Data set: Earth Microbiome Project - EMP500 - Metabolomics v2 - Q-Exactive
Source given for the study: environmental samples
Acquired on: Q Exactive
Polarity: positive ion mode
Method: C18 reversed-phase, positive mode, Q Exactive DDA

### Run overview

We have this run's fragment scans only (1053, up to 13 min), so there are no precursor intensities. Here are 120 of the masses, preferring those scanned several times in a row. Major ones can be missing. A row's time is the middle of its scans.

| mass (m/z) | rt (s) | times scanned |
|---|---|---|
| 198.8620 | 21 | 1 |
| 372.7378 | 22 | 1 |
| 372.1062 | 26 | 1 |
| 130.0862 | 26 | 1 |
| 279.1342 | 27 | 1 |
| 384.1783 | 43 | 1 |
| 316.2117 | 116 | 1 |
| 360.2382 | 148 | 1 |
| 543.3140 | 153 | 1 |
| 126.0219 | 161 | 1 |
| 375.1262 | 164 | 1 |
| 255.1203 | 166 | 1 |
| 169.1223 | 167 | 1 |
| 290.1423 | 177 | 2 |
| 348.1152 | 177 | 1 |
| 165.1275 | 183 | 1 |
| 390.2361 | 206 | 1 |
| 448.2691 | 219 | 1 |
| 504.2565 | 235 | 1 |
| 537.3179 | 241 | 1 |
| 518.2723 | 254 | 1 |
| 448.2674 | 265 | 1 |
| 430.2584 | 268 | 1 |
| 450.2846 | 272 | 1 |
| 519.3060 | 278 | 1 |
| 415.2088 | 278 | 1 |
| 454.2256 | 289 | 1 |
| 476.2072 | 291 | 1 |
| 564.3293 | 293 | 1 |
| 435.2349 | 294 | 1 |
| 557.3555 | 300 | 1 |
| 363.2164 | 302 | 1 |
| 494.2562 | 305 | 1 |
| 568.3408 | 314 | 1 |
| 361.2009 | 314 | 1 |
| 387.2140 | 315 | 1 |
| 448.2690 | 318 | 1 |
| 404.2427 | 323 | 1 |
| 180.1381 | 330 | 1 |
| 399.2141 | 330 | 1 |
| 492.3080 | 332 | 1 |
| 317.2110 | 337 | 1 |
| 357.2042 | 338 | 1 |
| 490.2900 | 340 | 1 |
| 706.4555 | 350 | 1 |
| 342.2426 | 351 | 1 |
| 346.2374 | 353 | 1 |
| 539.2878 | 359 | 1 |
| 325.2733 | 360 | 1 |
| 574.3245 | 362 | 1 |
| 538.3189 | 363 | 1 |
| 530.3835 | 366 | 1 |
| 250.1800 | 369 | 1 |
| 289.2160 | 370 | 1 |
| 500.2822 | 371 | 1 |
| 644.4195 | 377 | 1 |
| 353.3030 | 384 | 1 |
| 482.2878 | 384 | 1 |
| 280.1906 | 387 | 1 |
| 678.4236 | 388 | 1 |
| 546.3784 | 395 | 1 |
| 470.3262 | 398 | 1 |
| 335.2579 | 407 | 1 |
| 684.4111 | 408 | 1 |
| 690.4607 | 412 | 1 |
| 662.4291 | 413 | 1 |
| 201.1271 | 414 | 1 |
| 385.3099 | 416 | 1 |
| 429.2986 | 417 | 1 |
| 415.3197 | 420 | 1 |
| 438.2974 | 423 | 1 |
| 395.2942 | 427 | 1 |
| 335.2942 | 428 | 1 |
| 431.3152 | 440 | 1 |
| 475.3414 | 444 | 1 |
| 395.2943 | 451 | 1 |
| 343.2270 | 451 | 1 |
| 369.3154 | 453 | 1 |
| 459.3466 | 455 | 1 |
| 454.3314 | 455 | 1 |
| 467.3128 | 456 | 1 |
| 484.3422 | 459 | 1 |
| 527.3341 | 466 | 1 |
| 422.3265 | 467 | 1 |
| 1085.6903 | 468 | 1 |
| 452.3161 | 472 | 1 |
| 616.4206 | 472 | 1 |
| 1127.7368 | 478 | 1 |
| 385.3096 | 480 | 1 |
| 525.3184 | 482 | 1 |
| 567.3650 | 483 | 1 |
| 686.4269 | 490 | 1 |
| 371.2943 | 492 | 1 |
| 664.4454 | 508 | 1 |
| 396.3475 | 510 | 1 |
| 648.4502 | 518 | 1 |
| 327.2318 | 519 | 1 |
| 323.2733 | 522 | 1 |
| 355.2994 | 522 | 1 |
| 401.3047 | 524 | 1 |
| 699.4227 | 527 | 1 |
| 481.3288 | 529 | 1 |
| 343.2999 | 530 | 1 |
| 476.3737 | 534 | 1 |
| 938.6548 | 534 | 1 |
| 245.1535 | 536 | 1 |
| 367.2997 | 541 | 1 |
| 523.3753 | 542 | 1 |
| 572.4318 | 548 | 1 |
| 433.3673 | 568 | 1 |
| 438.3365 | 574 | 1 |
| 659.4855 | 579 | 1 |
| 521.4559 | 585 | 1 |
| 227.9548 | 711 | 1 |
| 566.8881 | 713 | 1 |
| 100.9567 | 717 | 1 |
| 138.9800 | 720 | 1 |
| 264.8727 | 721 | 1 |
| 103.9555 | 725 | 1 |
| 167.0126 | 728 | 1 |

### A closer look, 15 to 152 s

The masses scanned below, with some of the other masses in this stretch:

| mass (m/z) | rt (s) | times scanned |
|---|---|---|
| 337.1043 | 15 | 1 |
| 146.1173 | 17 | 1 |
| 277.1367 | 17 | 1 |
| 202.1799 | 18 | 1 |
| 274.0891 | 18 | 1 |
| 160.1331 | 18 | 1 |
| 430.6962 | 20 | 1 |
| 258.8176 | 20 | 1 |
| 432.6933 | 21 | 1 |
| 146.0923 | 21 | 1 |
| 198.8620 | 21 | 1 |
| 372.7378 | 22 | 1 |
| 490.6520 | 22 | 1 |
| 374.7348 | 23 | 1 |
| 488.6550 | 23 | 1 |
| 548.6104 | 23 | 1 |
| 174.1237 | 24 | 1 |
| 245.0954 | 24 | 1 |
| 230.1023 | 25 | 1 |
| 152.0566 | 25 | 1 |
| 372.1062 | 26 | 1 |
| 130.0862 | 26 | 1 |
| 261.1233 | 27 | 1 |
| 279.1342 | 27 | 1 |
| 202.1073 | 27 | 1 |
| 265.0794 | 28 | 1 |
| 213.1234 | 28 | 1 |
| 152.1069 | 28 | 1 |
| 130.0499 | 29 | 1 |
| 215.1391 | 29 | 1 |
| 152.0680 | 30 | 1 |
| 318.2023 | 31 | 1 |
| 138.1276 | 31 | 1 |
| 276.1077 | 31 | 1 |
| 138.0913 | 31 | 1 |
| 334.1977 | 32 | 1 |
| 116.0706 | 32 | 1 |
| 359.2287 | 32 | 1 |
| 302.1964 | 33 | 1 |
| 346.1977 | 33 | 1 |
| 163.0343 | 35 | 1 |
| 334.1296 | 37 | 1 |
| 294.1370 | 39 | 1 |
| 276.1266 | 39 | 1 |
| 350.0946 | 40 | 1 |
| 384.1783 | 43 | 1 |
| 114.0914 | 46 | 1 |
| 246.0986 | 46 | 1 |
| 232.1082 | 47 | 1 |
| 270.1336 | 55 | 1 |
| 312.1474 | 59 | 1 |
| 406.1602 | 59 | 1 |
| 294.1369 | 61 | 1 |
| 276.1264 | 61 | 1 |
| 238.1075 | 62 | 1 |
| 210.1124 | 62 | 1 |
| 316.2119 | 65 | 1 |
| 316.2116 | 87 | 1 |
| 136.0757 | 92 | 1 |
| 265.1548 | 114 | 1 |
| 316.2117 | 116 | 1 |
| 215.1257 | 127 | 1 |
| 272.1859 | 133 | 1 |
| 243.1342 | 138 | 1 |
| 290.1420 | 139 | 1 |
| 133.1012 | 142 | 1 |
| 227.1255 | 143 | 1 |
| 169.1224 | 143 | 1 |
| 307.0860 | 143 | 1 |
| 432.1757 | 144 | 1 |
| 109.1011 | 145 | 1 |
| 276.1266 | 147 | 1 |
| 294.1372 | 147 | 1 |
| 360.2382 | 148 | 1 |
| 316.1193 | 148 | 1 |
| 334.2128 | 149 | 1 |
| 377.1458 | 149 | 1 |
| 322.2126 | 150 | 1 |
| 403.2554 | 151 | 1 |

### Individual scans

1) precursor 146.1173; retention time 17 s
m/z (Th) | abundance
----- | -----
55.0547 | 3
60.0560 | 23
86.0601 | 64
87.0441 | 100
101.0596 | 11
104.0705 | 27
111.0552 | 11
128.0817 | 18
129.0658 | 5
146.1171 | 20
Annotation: Composition C7H16NO2+; not identified further.
Peak formulas, by exact mass:
86.0601 C4H8NO+ loss of C3H8O
87.0441 C4H7O2+ loss of C3H9N
101.0596 C5H9O2+ loss of C2H7N
104.0705 C4H10NO2+ loss of C3H6
146.1171 C7H16NO2+ (precursor)

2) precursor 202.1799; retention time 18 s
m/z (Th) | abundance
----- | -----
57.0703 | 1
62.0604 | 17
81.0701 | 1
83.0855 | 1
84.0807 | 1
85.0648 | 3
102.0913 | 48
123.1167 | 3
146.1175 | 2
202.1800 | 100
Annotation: [M+H]+ of 4-Hydroxy-1-(2-hydroxyethyl)-2,2,6,6-tetramethylpiperidine (C11H23NO2); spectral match. CC1(C)CC(O)CC(C)(C)N1CCO.
Peak formulas, by exact mass:
62.0604 C2H8NO+
81.0701 C6H9+
83.0855 C6H11+
84.0807 C5H10N+ tetrahydropyridinium (piperidine type)
85.0648 C5H9O+
102.0913 C5H12NO+
146.1175 C7H16NO2+ loss of C4H8
202.1800 C11H24NO2+ (precursor)

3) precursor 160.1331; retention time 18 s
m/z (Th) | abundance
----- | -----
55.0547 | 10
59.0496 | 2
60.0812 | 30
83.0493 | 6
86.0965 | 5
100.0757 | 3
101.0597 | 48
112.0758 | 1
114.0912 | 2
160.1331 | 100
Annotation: Composition C8H18NO2+; not identified further.
Peak formulas, by exact mass:
55.0547 C4H7+
59.0496 C3H7O+
60.0812 C3H10N+
83.0493 C5H7O+
86.0965 C5H12N+ loss of C3H6O2
100.0757 C5H10NO+ loss of C3H8O
101.0597 C5H9O2+ loss of C3H9N
114.0912 C6H12NO+ loss of C2H6O
160.1331 C8H18NO2+ (precursor)

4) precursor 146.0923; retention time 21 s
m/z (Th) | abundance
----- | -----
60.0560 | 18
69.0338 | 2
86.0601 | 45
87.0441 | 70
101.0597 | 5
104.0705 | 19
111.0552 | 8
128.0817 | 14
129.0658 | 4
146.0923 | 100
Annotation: C5H11N3O2, seen as [M+H]+. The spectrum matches 4-guanidinobutanoic acid, NC(N)=NCCCC(=O)O (MSI level 2).
Peak formulas, by exact mass:
69.0338 C4H5O+ loss of CH7N3O
86.0601 C4H8NO+ loss of CH4N2O
87.0441 C4H7O2+ from *CCCC(=O)O
104.0705 C4H10NO2+ loss of CH2N2
111.0552 C5H7N2O+ loss of H2O + NH3
128.0817 C5H10N3O+ loss of H2O
129.0658 C5H9N2O2+ loss of NH3
146.0923 C5H12N3O2+ (precursor)

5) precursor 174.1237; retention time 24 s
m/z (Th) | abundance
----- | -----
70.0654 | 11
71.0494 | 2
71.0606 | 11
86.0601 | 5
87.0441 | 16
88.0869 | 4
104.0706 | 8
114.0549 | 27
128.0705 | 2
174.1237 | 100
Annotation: Likely formula C7H15N3O2 ([M+H]+, ion C7H16N3O2+).
Peak formulas, by exact mass:
70.0654 C4H8N+
71.0494 C4H7O+
71.0606 C3H7N2+
86.0601 C4H8NO+ loss of C3H8N2O
87.0441 C4H7O2+ loss of C3H9N3
88.0869 C3H10N3+ loss of C4H6O2
104.0706 C4H10NO2+ loss of C3H6N2
114.0549 C5H8NO2+ loss of C2H8N2
128.0705 C6H10NO2+ loss of CH6N2
174.1237 C7H16N3O2+ (precursor)

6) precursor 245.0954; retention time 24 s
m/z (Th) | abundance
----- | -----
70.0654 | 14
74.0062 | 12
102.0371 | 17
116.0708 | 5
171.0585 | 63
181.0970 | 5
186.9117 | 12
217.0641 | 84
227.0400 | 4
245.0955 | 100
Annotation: Likely formula C10H16N2O3S ([M+H]+, ion C10H17N2O3S+).
Ranked candidates for C10H16N2O3S [M+H]+:
0.13 CCOC(=O)S(C)(N)(=O)c1cccc(N)c1
0.87 other
Peak formulas, by exact mass:
70.0654 C4H8N+
74.0062 C2H4NS+
102.0371 C4H8NS+
116.0708 C5H10NO2+
171.0585 C7H11N2OS+ loss of C3H6O2
181.0970 C9H13N2O2+ loss of CH4OS
217.0641 C8H13N2O3S+ loss of C2H4
245.0955 C10H17N2O3S+ (precursor)

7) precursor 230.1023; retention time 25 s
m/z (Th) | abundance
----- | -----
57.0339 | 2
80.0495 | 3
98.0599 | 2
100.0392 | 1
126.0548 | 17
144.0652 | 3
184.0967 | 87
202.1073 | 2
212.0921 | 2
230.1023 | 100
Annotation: Likely formula C10H15NO5 ([M+H]+, ion C10H16NO5+). Class: Carboxylic acids and derivatives.
Peak formulas, by exact mass:
126.0548 C6H8NO2+
184.0967 C9H14NO3+ loss of CH2O2
230.1023 C10H16NO5+ (precursor)

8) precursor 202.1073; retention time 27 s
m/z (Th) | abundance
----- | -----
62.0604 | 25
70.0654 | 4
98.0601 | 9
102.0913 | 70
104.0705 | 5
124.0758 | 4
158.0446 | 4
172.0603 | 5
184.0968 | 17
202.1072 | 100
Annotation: Composition C9H16NO4+; not identified further.
Peak formulas, by exact mass:
62.0604 C2H8NO+
70.0654 C4H8N+
98.0601 C5H8NO+
102.0913 C5H12NO+
104.0705 C4H10NO2+ loss of C5H6O2
124.0758 C7H10NO+ loss of C2H6O3
158.0446 C6H8NO4+ loss of C3H8
172.0603 C7H10NO4+ loss of C2H6
184.0968 C9H14NO3+ loss of H2O
202.1072 C9H16NO4+ (precursor)

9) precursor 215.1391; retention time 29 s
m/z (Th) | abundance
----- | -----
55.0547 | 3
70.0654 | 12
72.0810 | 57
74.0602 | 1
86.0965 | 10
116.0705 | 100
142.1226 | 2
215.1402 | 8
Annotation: Valylproline, C10H18N2O3, [M+H]+, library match (level 2). SMILES CC(C)C(N)C(=O)N1CCCC1C(=O)O.
Peak formulas, by exact mass:
55.0547 C4H7+
70.0654 C4H8N+ pyrrolinium (proline/pyrrolidine immonium)
72.0810 C4H10N+ valine immonium
74.0602 C3H8NO+
86.0965 C5H12N+
116.0705 C5H10NO2+ from *N1CCCC1C(=O)O
215.1402 C10H19N2O3+ (precursor)

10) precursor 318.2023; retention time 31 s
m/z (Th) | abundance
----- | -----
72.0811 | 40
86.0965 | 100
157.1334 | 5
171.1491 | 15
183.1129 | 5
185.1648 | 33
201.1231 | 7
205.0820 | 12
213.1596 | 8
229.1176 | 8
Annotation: Likely formula C14H27N3O5 ([M+H]+, ion C14H28N3O5+). Class: Polypeptides.
Ranked candidates for C14H27N3O5 [M+H]+:
0.13 Val-Ile-Ser, CCC(C)C(NC(=O)C(N)C(C)C)C(=O)NC(CO)C(=O)O
0.06 Val-Leu-Ser, CC(C)CC(NC(=O)C(N)C(C)C)C(=O)NC(CO)C(=O)O
0.06 Ile-Val-Ser, CCC(C)C(N)C(=O)NC(C(=O)NC(CO)C(=O)O)C(C)C
0.03 Leu-Val-Ser, CC(C)CC(N)C(=O)NC(C(=O)NC(CO)C(=O)O)C(C)C
0.72 other
Peak formulas, by exact mass:
72.0811 C4H10N+
86.0965 C5H12N+
157.1334 C8H17N2O+
171.1491 C9H19N2O+
183.1129 C9H15N2O2+
185.1648 C10H21N2O+
201.1231 C9H17N2O3+
205.0820 C7H13N2O5+
213.1596 C11H21N2O2+
229.1176 C10H17N2O4+ loss of C4H11NO

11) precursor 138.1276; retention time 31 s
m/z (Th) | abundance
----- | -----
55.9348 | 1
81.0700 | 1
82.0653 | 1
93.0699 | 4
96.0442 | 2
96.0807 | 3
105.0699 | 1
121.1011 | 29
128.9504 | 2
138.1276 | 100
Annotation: Composition C9H16N+; not identified further.
Peak formulas, by exact mass:
82.0653 C5H8N+ loss of C4H8
93.0699 C7H9+ loss of C2H7N
96.0807 C6H10N+ loss of C3H6
138.1276 C9H16N+ (precursor)

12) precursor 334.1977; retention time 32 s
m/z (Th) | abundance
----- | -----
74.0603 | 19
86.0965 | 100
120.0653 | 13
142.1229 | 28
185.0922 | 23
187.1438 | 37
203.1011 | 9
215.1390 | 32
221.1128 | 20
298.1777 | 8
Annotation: Tentatively Thr-Thr-Ile, CCC(C)C(NC(=O)C(NC(=O)C(N)C(C)O)C(C)O)C(=O)O or a related isomer (C14H27N3O6, [M+H]+). Class: Polypeptides.
Peak formulas, by exact mass:
74.0603 C3H8NO+
86.0965 C5H12N+
120.0653 C4H10NO3+
142.1229 C8H16NO+
185.0922 C8H13N2O3+
187.1438 C9H19N2O2+
215.1390 C10H19N2O3+
221.1128 C8H17N2O5+

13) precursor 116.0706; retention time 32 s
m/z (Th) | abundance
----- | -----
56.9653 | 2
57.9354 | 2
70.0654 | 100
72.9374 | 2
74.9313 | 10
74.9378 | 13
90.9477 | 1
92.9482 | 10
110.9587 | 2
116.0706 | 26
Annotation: Composition C5H10NO2+; not identified further. Class: Carboxylic acids and derivatives. Possibly formed in the source.
Peak formulas, by exact mass:
70.0654 C4H8N+ loss of CH2O2
116.0706 C5H10NO2+ (precursor)

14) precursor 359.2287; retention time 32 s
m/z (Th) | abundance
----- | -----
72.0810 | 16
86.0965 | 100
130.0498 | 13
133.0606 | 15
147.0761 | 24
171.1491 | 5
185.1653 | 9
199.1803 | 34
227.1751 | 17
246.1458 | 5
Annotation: Likely formula C16H30N4O5 ([M+H]+, ion C16H31N4O5+). Class: Polypeptides.
Peak formulas, by exact mass:
72.0810 C4H10N+
86.0965 C5H12N+
130.0498 C5H8NO3+
133.0606 C4H9N2O3+
147.0761 C5H11N2O3+
171.1491 C9H19N2O+
185.1653 C10H21N2O+
199.1803 C11H23N2O+
227.1751 C12H23N2O2+

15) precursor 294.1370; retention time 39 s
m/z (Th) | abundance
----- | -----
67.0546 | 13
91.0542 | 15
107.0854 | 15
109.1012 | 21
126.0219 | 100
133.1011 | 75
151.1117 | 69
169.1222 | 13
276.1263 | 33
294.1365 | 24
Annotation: A weak lead: FA 10:1;O amide of taurine, C12H23NO5S, [M+H]+.
Peak formulas, by exact mass:
67.0546 C5H7+
91.0542 C7H7+
107.0854 C8H11+
109.1012 C8H13+
126.0219 C2H8NO3S+
151.1117 C10H15O+
169.1222 C10H17O2+
276.1263 C12H22NO4S+ loss of H2O
294.1365 C12H24NO5S+ (precursor)

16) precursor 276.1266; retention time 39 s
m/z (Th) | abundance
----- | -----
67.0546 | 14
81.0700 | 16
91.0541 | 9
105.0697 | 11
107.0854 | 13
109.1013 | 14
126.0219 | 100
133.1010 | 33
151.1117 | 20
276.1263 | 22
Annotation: Comes out with scan 15, and together they fit one molecule, C12H23NO5S, as [M+H]+ there and [M+H-H2O]+ here. So this ion is probably C12H22NO4S+.
Peak formulas, by exact mass:
67.0546 C5H7+
81.0700 C6H9+
91.0541 C7H7+
105.0697 C8H9+
107.0854 C8H11+
109.1013 C8H13+
126.0219 C2H8NO3S+
151.1117 C10H15O+
276.1263 C12H22NO4S+ (precursor)

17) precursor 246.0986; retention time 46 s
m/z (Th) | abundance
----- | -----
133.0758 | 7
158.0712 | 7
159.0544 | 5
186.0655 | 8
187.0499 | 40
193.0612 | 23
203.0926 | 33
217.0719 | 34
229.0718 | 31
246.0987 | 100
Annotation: Tentatively N=C1NC(=O)C(=C2CCNC(=O)c3[nH]ccc32)N1 or a related isomer (C11H11N5O2, [M+H]+).
Ranked candidates for C11H11N5O2 [M+H]+:
0.50 N=C1NC(=O)C(=C2CCNC(=O)c3[nH]ccc32)N1
0.06 NC1=NC(=C2CNC(=O)c3[nH]ccc3C2)C(=O)N1
0.44 other
Peak formulas, by exact mass:
133.0758 C8H9N2+
158.0712 C9H8N3+ loss of C2H4N2O2
159.0544 C9H7N2O+ loss of C2H5N3O
186.0655 C10H8N3O+ loss of CH4N2O
187.0499 C10H7N2O2+ loss of CH5N3
203.0926 C10H11N4O+ loss of HNCO
217.0719 C10H9N4O2+ loss of CH3N
229.0718 C11H9N4O2+ loss of NH3
246.0987 C11H12N5O2+ (precursor)

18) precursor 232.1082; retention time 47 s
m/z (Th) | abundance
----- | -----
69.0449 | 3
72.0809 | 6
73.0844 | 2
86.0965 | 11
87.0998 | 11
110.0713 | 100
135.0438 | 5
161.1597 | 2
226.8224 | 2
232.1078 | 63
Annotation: Likely formula C12H13N3O2 ([M+H]+, ion C12H14N3O2+). Class: Benzodioxoles.
Ranked candidates for C12H13N3O2 [M+H]+:
0.21 Preclathridine A, Cn1cc(Cc2ccc3c(c2)OCO3)nc1N
0.21 4-(1,3-benzodioxol-5-ylmethyl)-5-methyl-1H-imidazol-2-amine, Cc1[nH]c(N)nc1Cc1ccc2c(c1)OCO2
0.58 other
Peak formulas, by exact mass:
72.0809 C4H10N+
110.0713 C5H8N3+
135.0438 C8H7O2+ loss of C4H7N3
232.1078 C12H14N3O2+ (precursor)

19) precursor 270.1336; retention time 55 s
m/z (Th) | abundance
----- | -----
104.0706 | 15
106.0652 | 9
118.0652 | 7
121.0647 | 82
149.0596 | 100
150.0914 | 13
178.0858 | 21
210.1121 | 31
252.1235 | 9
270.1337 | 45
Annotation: Likely formula C13H19NO5 ([M+H]+, ion C13H20NO5+). Class: Carboxylic acids and derivatives.
Ranked candidates for C13H19NO5 [M+H]+:
0.14 COC(=O)C(NCC(O)C(O)CO)c1ccccc1 (in silico)
0.04 O=C(O)C(Cc1ccccc1)NCC(O)C(O)CO
0.82 other
Peak formulas, by exact mass:
104.0706 C4H10NO2+
106.0652 C7H8N+
118.0652 C8H8N+
121.0647 C8H9O+
149.0596 C9H9O2+
150.0914 C9H12NO+
178.0858 C10H12NO2+ loss of C3H8O3
210.1121 C11H16NO3+ loss of C2H4O2
252.1235 C13H18NO4+ loss of H2O
270.1337 C13H20NO5+ (precursor)

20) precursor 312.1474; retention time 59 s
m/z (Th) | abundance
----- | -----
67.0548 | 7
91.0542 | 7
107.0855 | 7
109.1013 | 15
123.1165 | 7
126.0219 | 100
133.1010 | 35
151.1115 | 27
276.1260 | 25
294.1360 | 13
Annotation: Likely formula C12H25NO6S ([M+H]+, ion C12H26NO6S+). Class: Fatty Acyls.
Peak formulas, by exact mass:
67.0548 C5H7+
91.0542 C7H7+
107.0855 C8H11+
109.1013 C8H13+
126.0219 C2H8NO3S+
151.1115 C10H15O+
276.1260 C12H22NO4S+ loss of 2 H2O
294.1360 C12H24NO5S+ loss of H2O

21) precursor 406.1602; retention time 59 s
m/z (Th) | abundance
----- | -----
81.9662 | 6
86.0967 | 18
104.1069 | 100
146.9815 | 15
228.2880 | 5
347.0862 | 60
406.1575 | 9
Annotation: A weak lead: LPC 7:1;O, C15H30NO8P, [M+Na]+.
Peak formulas, by exact mass:
86.0967 C5H12N+
104.1069 C5H14NO+
146.9815 C2H5NaO4P+
347.0862 C12H21NaO8P+ loss of C3H9N
406.1575 C15H30NNaO8P+ (precursor)

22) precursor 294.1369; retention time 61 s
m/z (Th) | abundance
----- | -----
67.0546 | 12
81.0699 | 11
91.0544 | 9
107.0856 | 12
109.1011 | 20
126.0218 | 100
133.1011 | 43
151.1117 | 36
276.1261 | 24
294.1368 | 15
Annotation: Elutes with scan 20, and together they fit one molecule, C12H25NO6S, as [M+H]+ there and [M+H-H2O]+ here. Going by this scan only: A weak lead: FA 10:1;O amide of taurine, C12H23NO5S, [M+H]+.
Peak formulas, by exact mass:
67.0546 C5H7+
81.0699 C6H9+
91.0544 C7H7+
107.0856 C8H11+
109.1011 C8H13+
126.0218 C2H8NO3S+
151.1117 C10H15O+
276.1261 C12H22NO4S+ loss of H2O
294.1368 C12H24NO5S+ (precursor)

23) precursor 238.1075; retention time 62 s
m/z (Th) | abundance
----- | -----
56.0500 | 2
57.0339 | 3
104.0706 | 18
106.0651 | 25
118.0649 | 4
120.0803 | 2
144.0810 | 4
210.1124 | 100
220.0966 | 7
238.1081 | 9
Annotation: Likely formula C12H15NO4 ([M+H]+, ion C12H16NO4+).
Peak formulas, by exact mass:
104.0706 C4H10NO2+
106.0651 C7H8N+
210.1124 C11H16NO3+ loss of CO
220.0966 C12H14NO3+ loss of H2O
238.1081 C12H16NO4+ (precursor)

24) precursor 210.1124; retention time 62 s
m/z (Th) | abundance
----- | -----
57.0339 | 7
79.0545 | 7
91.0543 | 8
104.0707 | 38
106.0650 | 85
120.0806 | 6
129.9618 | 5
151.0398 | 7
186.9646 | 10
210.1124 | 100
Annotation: Likely formula C11H15NO3 ([M+H]+, ion C11H16NO3+).
Ranked candidates for C11H15NO3 [M+H]+:
0.22 [4-(hydroxymethyl)-2-phenyl-1,3-oxazolidin-4-yl]methanol, OCC1(CO)COC(c2ccccc2)N1
0.04 2-(benzylideneamino)-2-(hydroxymethyl)propane-1,3-diol, OCC(CO)(CO)N=Cc1ccccc1
0.74 other
Peak formulas, by exact mass:
57.0339 C3H5O+
79.0545 C6H7+
91.0543 C7H7+
104.0707 C4H10NO2+
106.0650 C7H8N+
120.0806 C8H10N+ loss of C3H6O3
151.0398 C8H7O3+ loss of C3H9N
210.1124 C11H16NO3+ (precursor)

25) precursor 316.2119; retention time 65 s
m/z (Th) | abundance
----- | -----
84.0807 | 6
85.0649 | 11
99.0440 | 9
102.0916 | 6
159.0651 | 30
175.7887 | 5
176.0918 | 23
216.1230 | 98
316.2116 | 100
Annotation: [M+H]+ of C16H29NO5; best candidate, uncertain: COC(=O)CCC(=O)OCCN1C(C)(C)CC(O)CC1(C)C.
Ranked candidates for C16H29NO5 [M+H]+:
0.65 COC(=O)CCC(=O)OCCN1C(C)(C)CC(O)CC1(C)C
0.06 C=C(CC(=O)OC)OOCCN1C(C)(C)CC(O)CC1(C)C
0.03 COC(=O)CCC(=O)OCCN1C(C)(C)CCC(O)C1(C)C
0.26 other
Peak formulas, by exact mass:
84.0807 C5H10N+
85.0649 C5H9O+
99.0440 C5H7O2+
102.0916 C5H12NO+
159.0651 C7H11O4+
176.0918 C7H14NO4+
216.1230 C10H18NO4+
316.2116 C16H30NO5+ (precursor)

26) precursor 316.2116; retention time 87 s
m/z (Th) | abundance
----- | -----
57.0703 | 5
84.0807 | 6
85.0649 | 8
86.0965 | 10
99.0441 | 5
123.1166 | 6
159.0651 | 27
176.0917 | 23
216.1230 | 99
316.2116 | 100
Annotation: [M+H]+ of C16H29NO5; best candidate, uncertain: COC(=O)CCC(=O)OCCN1C(C)(C)CC(O)CC1(C)C.
Ranked candidates for C16H29NO5 [M+H]+:
0.65 COC(=O)CCC(=O)OCCN1C(C)(C)CC(O)CC1(C)C
0.06 C=C(CC(=O)OC)OOCCN1C(C)(C)CC(O)CC1(C)C
0.03 COC(=O)CCC(=O)OCCN1C(C)(C)CCC(O)C1(C)C
0.26 other
Peak formulas, by exact mass:
57.0703 C4H9+
84.0807 C5H10N+
85.0649 C5H9O+
86.0965 C5H12N+
99.0441 C5H7O2+
159.0651 C7H11O4+
176.0917 C7H14NO4+
216.1230 C10H18NO4+
316.2116 C16H30NO5+ (precursor)

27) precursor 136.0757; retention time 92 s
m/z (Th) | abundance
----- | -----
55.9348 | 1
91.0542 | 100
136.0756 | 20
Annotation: Composition C8H10NO+; not identified further.
Peak formulas, by exact mass:
91.0542 C7H7+ loss of CH3NO
136.0756 C8H10NO+ (precursor)

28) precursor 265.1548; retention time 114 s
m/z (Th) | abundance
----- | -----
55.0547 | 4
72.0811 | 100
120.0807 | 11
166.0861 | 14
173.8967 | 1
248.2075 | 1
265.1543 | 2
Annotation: [M+H]+ of C14H20N2O3; probably Valylphenylalanine, CC(C)C(N)C(=O)NC(Cc1ccccc1)C(=O)O or a near isomer.
Peak formulas, by exact mass:
72.0811 C4H10N+
120.0807 C8H10N+
166.0861 C9H12NO2+ loss of C5H9NO
265.1543 C14H21N2O3+ (precursor)

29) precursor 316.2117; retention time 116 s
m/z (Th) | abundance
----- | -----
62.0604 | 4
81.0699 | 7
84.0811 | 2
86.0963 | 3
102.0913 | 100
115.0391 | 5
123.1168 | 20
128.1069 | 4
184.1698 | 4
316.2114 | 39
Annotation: Likely formula C16H29NO5 ([M+H]+, ion C16H30NO5+).
Ranked candidates for C16H29NO5 [M+H]+:
0.11 COC(=O)CCC(=O)OCCN1C(C)(C)CC(O)CC1(C)C
0.03 CC1(C)CC(OC(=O)CCCC(=O)O)CC(C)(C)N1CCO (in silico)
0.03 COC(=O)CCC(=O)OC1CC(C)(C)N(CCO)C(C)(C)C1 (in silico)
0.83 other
Peak formulas, by exact mass:
62.0604 C2H8NO+
81.0699 C6H9+
102.0913 C5H12NO+
115.0391 C5H7O3+
128.1069 C7H14NO+
316.2114 C16H30NO5+ (precursor)

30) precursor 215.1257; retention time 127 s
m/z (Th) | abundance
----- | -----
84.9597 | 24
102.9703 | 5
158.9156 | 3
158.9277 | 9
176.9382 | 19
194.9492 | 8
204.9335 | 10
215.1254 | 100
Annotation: Likely inorganic or metal-containing ion.

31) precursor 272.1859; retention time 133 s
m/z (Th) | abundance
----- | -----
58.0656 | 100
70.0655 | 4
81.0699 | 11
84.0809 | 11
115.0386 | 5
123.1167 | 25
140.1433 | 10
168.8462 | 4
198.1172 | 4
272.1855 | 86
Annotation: Likely formula C14H25NO4 ([M+H]+, ion C14H26NO4+). Class: Fatty Acyls.
Ranked candidates for C14H25NO4 [M+H]+:
0.25 COC(=O)CCC(=O)OC1CC(C)(C)NC(C)(C)C1
0.23 CC1(C)CC(OC(=O)CCCC(=O)O)CC(C)(C)N1
0.04 CC(CC(=O)OC1CC(C)(C)NC(C)(C)C1)C(=O)O
0.48 other
Peak formulas, by exact mass:
58.0656 C3H8N+
70.0655 C4H8N+
81.0699 C6H9+
84.0809 C5H10N+
115.0386 C5H7O3+
140.1433 C9H18N+
272.1855 C14H26NO4+ (precursor)

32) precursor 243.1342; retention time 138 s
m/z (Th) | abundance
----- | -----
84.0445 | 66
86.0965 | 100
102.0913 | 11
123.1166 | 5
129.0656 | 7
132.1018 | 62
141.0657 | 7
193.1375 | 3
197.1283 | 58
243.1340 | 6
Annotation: Composition C11H19N2O4+; not identified further. Class: Carboxylic acids and derivatives.
Ranked candidates:
0.22 Pyroglutamylleucine, CC(C)CC(NC(=O)C1CCC(=O)N1)C(=O)O as [M+H]+
0.11 CC(C)CC1NC(=O)C(CCC(=O)O)NC1=O as [M+H]+
0.06 Glu-Leu, CC(C)CC(NC(=O)C(N)CCC(=O)O)C(=O)O as [M+H-H2O]+
0.04 PyroglutamylIsoleucine, CCC(C)C(NC(=O)C1CCC(=O)N1)C(=O)O as [M+H]+
0.57 other
Peak formulas, by exact mass:
84.0445 C4H6NO+
86.0965 C5H12N+
102.0913 C5H12NO+
129.0656 C5H9N2O2+
132.1018 C6H14NO2+
141.0657 C6H9N2O2+
197.1283 C10H17N2O2+ loss of CH2O2
243.1340 C11H19N2O4+ (precursor)

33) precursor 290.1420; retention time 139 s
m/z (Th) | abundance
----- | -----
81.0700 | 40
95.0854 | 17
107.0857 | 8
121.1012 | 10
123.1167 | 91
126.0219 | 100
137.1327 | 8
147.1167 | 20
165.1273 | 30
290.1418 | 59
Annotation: Likely formula C13H23NO4S ([M+H]+, ion C13H24NO4S+).
Ranked candidates for C13H23NO4S [M+H]+:
0.17 CC(C)=CCCC(C)=CCC(=O)NCCS(=O)(=O)O (in silico)
0.83 other
Peak formulas, by exact mass:
81.0700 C6H9+
95.0854 C7H11+
107.0857 C8H11+
126.0219 C2H8NO3S+
137.1327 C10H17+
147.1167 C11H15+
165.1273 C11H17O+
290.1418 C13H24NO4S+ (precursor)

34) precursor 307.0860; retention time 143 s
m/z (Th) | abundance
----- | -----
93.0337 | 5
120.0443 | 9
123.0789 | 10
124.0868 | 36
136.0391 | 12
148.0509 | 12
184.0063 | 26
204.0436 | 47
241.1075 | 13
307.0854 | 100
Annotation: Likely Cc1cc(C)nc(NS(=O)(=O)c2ccc(NC=O)cc2)n1 (C13H14N4O3S, [M+H]+). Class: Benzene and substituted derivatives.
Ranked candidates for C13H14N4O3S [M+H]+:
0.73 Cc1cc(C)nc(NS(=O)(=O)c2ccc(NC=O)cc2)n1
0.27 other
Peak formulas, by exact mass:
93.0337 C6H5O+
120.0443 C7H6NO+ from *c1ccc(NC=O)cc1
123.0789 C6H9N3+•
124.0868 C6H10N3+ from *Nc1nc(C)cc(C)n1
136.0391 C7H6NO2+
148.0509 C7H6N3O+
184.0063 C7H6NO3S+ from *S(=O)(=O)c1ccc(NC=O)cc1
204.0436 C6H10N3O3S+
241.1075 C13H13N4O+ loss of H2O2S
307.0854 C13H15N4O3S+ (precursor)

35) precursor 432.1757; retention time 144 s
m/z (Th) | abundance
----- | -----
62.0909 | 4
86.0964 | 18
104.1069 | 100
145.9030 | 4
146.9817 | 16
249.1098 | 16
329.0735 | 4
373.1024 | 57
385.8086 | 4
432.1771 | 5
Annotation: A weak lead: LPC 9:2;O, C17H32NO8P, [M+Na]+.
Peak formulas, by exact mass:
86.0964 C5H12N+
104.1069 C5H14NO+
146.9817 C2H5NaO4P+
249.1098 C12H18NaO4+
373.1024 C14H23NaO8P+ loss of C3H9N
432.1771 C17H32NNaO8P+ (precursor)

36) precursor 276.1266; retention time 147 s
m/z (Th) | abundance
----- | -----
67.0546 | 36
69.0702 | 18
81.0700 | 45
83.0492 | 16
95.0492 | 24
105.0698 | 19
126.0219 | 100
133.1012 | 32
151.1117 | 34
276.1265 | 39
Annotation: Composition C12H22NO4S+; not identified further. Class: Fatty Acyls.
Peak formulas, by exact mass:
67.0546 C5H7+
69.0702 C5H9+
81.0700 C6H9+
83.0492 C5H7O+
95.0492 C6H7O+
105.0698 C8H9+
126.0219 C2H8NO3S+
151.1117 C10H15O+
276.1265 C12H22NO4S+ (precursor)

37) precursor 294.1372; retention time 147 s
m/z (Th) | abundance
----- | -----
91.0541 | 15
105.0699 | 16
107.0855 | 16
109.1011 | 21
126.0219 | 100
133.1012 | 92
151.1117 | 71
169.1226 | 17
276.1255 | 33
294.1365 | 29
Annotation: A weak lead: FA 10:1;O amide of taurine, C12H23NO5S, [M+H]+.
Peak formulas, by exact mass:
91.0541 C7H7+
105.0699 C8H9+
107.0855 C8H11+
109.1011 C8H13+
126.0219 C2H8NO3S+
151.1117 C10H15O+
169.1226 C10H17O2+
276.1255 C12H22NO4S+ loss of H2O
294.1365 C12H24NO5S+ (precursor)

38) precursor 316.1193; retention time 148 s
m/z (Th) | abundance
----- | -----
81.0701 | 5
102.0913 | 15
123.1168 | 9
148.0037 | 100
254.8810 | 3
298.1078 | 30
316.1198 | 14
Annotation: Elutes with scan 37, and the two masses fit one molecule, C12H23NO5S, as [M+H]+ there and [M+Na]+ here. The ion is then C12H23NNaO5S+.
Peak formulas, by exact mass:
81.0701 C6H9+
102.0913 C5H12NO+
298.1078 C12H21NNaO4S+ loss of H2O
316.1198 C12H23NNaO5S+ (precursor)

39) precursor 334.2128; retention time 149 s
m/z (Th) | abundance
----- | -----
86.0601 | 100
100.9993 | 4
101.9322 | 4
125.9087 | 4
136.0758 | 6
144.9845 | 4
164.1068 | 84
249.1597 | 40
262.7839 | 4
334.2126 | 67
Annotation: Likely formula C18H27N3O3 ([M+H]+, ion C18H28N3O3+).
Peak formulas, by exact mass:
86.0601 C4H8NO+
136.0758 C8H10NO+
164.1068 C10H14NO+
249.1597 C14H21N2O2+ loss of C4H7NO
334.2126 C18H28N3O3+ (precursor)

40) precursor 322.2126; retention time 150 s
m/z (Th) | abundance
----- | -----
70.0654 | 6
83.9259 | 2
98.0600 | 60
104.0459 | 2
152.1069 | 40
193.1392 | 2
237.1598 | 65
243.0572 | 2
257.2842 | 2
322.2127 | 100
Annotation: Likely formula C17H27N3O3 ([M+H]+, ion C17H28N3O3+).
Peak formulas, by exact mass:
70.0654 C4H8N+
98.0600 C5H8NO+
152.1069 C9H14NO+
237.1598 C13H21N2O2+ loss of C4H7NO
322.2127 C17H28N3O3+ (precursor)

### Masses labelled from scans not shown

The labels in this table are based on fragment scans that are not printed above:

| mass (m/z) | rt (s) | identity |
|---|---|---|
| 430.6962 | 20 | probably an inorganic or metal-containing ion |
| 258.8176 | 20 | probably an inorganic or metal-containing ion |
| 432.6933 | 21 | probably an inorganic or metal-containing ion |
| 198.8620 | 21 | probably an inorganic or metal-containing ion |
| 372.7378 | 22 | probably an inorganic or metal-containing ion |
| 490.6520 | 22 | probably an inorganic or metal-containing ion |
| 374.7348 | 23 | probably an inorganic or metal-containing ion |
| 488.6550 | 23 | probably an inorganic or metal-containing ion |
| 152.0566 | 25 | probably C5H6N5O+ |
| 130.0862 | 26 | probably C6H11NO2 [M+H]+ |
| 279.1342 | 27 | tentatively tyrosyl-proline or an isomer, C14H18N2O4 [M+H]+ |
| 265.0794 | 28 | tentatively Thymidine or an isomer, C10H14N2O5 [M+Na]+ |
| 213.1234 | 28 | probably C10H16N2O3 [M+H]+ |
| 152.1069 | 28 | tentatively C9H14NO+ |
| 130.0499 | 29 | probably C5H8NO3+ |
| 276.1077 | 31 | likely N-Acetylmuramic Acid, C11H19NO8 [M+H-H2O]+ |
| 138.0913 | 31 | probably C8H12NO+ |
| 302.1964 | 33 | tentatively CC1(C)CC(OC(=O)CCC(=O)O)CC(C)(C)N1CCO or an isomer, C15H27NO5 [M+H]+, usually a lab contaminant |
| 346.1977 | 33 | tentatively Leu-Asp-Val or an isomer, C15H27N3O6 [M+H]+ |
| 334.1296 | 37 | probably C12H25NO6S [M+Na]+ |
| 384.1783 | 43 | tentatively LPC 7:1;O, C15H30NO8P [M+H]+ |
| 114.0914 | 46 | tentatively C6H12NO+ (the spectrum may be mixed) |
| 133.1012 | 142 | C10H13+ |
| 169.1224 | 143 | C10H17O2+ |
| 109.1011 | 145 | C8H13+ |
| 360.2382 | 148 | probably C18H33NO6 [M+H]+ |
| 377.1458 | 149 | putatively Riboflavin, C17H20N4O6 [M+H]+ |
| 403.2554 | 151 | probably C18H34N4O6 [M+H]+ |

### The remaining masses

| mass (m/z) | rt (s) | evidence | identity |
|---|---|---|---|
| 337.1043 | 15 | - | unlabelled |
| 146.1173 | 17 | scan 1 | C7H16NO2+ |
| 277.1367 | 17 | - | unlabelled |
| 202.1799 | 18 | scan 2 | putatively 4-Hydroxy-1-(2-hydroxyethyl)-2,2,6,6-tetramethylpiperidine, C11H23NO2 [M+H]+, usually a lab contaminant |
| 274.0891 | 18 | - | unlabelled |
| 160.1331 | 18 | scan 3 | C8H18NO2+ |
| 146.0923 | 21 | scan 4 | putatively 4-guanidinobutanoic acid, C5H11N3O2 [M+H]+ |
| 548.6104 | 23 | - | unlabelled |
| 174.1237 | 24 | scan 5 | probably C7H15N3O2 [M+H]+ |
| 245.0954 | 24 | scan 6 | probably C10H16N2O3S [M+H]+ |
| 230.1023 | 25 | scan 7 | probably C10H15NO5 [M+H]+ |
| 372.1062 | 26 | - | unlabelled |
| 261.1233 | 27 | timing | probably [M+H-H2O]+ of the molecule that gives 279.1342 (tentatively tyrosyl-proline or an isomer) |
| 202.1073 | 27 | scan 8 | C9H16NO4+ |
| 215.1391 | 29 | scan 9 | putatively Valylproline, C10H18N2O3 [M+H]+ |
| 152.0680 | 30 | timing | probably [M+Na]+ of the molecule that gives 130.0862 (C6H11NO2) |
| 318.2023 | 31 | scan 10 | probably C14H27N3O5 [M+H]+ |
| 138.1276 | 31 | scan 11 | C9H16N+ |
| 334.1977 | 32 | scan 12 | tentatively Thr-Thr-Ile or an isomer, C14H27N3O6 [M+H]+ |
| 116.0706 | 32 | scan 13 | C5H10NO2+ |
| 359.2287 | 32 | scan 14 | probably C16H30N4O5 [M+H]+ |
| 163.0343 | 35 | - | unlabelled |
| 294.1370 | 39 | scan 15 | tentatively FA 10:1;O amide of taurine, C12H23NO5S [M+H]+ |
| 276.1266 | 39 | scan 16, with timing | probably [M+H-H2O]+ of the molecule that gives 294.1370 (tentatively FA 10:1;O amide of taurine) |
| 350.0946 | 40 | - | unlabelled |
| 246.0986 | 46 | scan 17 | tentatively N=C1NC(=O)C(=C2CCNC(=O)c3[nH]ccc32)N1 or an isomer, C11H11N5O2 [M+H]+ |
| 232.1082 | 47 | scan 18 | probably C12H13N3O2 [M+H]+ |
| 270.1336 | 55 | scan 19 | probably C13H19NO5 [M+H]+ |
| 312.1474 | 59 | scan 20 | probably C12H25NO6S [M+H]+ |
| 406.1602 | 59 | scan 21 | tentatively LPC 7:1;O, C15H30NO8P [M+Na]+ |
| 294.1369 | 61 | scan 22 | tentatively FA 10:1;O amide of taurine, C12H23NO5S [M+H]+ |
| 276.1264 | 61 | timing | probably [M+H-H2O]+ of the molecule that gives 294.1369 (tentatively FA 10:1;O amide of taurine) |
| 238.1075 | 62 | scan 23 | probably C12H15NO4 [M+H]+ |
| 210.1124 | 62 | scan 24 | probably C11H15NO3 [M+H]+ |
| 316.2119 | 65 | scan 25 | tentatively COC(=O)CCC(=O)OCCN1C(C)(C)CC(O)CC1(C)C, C16H29NO5 [M+H]+, usually a lab contaminant |
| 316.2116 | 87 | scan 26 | tentatively COC(=O)CCC(=O)OCCN1C(C)(C)CC(O)CC1(C)C, C16H29NO5 [M+H]+, usually a lab contaminant |
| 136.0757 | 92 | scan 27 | C8H10NO+ |
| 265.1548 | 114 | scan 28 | likely Valylphenylalanine or an isomer, C14H20N2O3 [M+H]+ |
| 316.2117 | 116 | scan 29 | probably C16H29NO5 [M+H]+ |
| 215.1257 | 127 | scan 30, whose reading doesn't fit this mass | unlabelled |
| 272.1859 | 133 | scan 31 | probably C14H25NO4 [M+H]+ |
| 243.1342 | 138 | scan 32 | C11H19N2O4+ |
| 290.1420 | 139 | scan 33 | probably C13H23NO4S [M+H]+ |
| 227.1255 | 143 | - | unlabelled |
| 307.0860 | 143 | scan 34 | likely Cc1cc(C)nc(NS(=O)(=O)c2ccc(NC=O)cc2)n1, C13H14N4O3S [M+H]+ |
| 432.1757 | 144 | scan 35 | tentatively LPC 9:2;O, C17H32NO8P [M+Na]+ |
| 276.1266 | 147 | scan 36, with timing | probably [M+H-H2O]+ of the molecule that gives 294.1372 (tentatively FA 10:1;O amide of taurine) |
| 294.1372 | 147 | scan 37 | tentatively FA 10:1;O amide of taurine, C12H23NO5S [M+H]+ |
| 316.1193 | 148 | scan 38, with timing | probably [M+Na]+ of the molecule that gives 294.1372 (tentatively FA 10:1;O amide of taurine) |
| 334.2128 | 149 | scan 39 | probably C18H27N3O3 [M+H]+ |
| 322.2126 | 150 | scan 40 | probably C17H27N3O3 [M+H]+ |

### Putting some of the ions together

- At 26 s, 2 masses probably come from one molecule, C6H11NO2: 130.0862 [M+H]+ and 152.0680 [M+Na]+.
- At 27 s, 2 masses probably come from one molecule, tentatively tyrosyl-proline or an isomer (C14H18N2O4): 279.1342 [M+H]+ and 261.1233 [M+H-H2O]+.
- At 39 s, 2 masses probably come from one molecule, tentatively FA 10:1;O amide of taurine (C12H23NO5S): 294.1370 [M+H]+ and 276.1266 [M+H-H2O]+.
- At 61 s, 2 masses probably come from one molecule, tentatively FA 10:1;O amide of taurine (C12H23NO5S): 294.1369 [M+H]+ and 276.1264 [M+H-H2O]+.
- At 147 s, 3 masses probably come from one molecule, tentatively FA 10:1;O amide of taurine (C12H23NO5S): 294.1372 [M+H]+, 316.1193 [M+Na]+ and 276.1266 [M+H-H2O]+.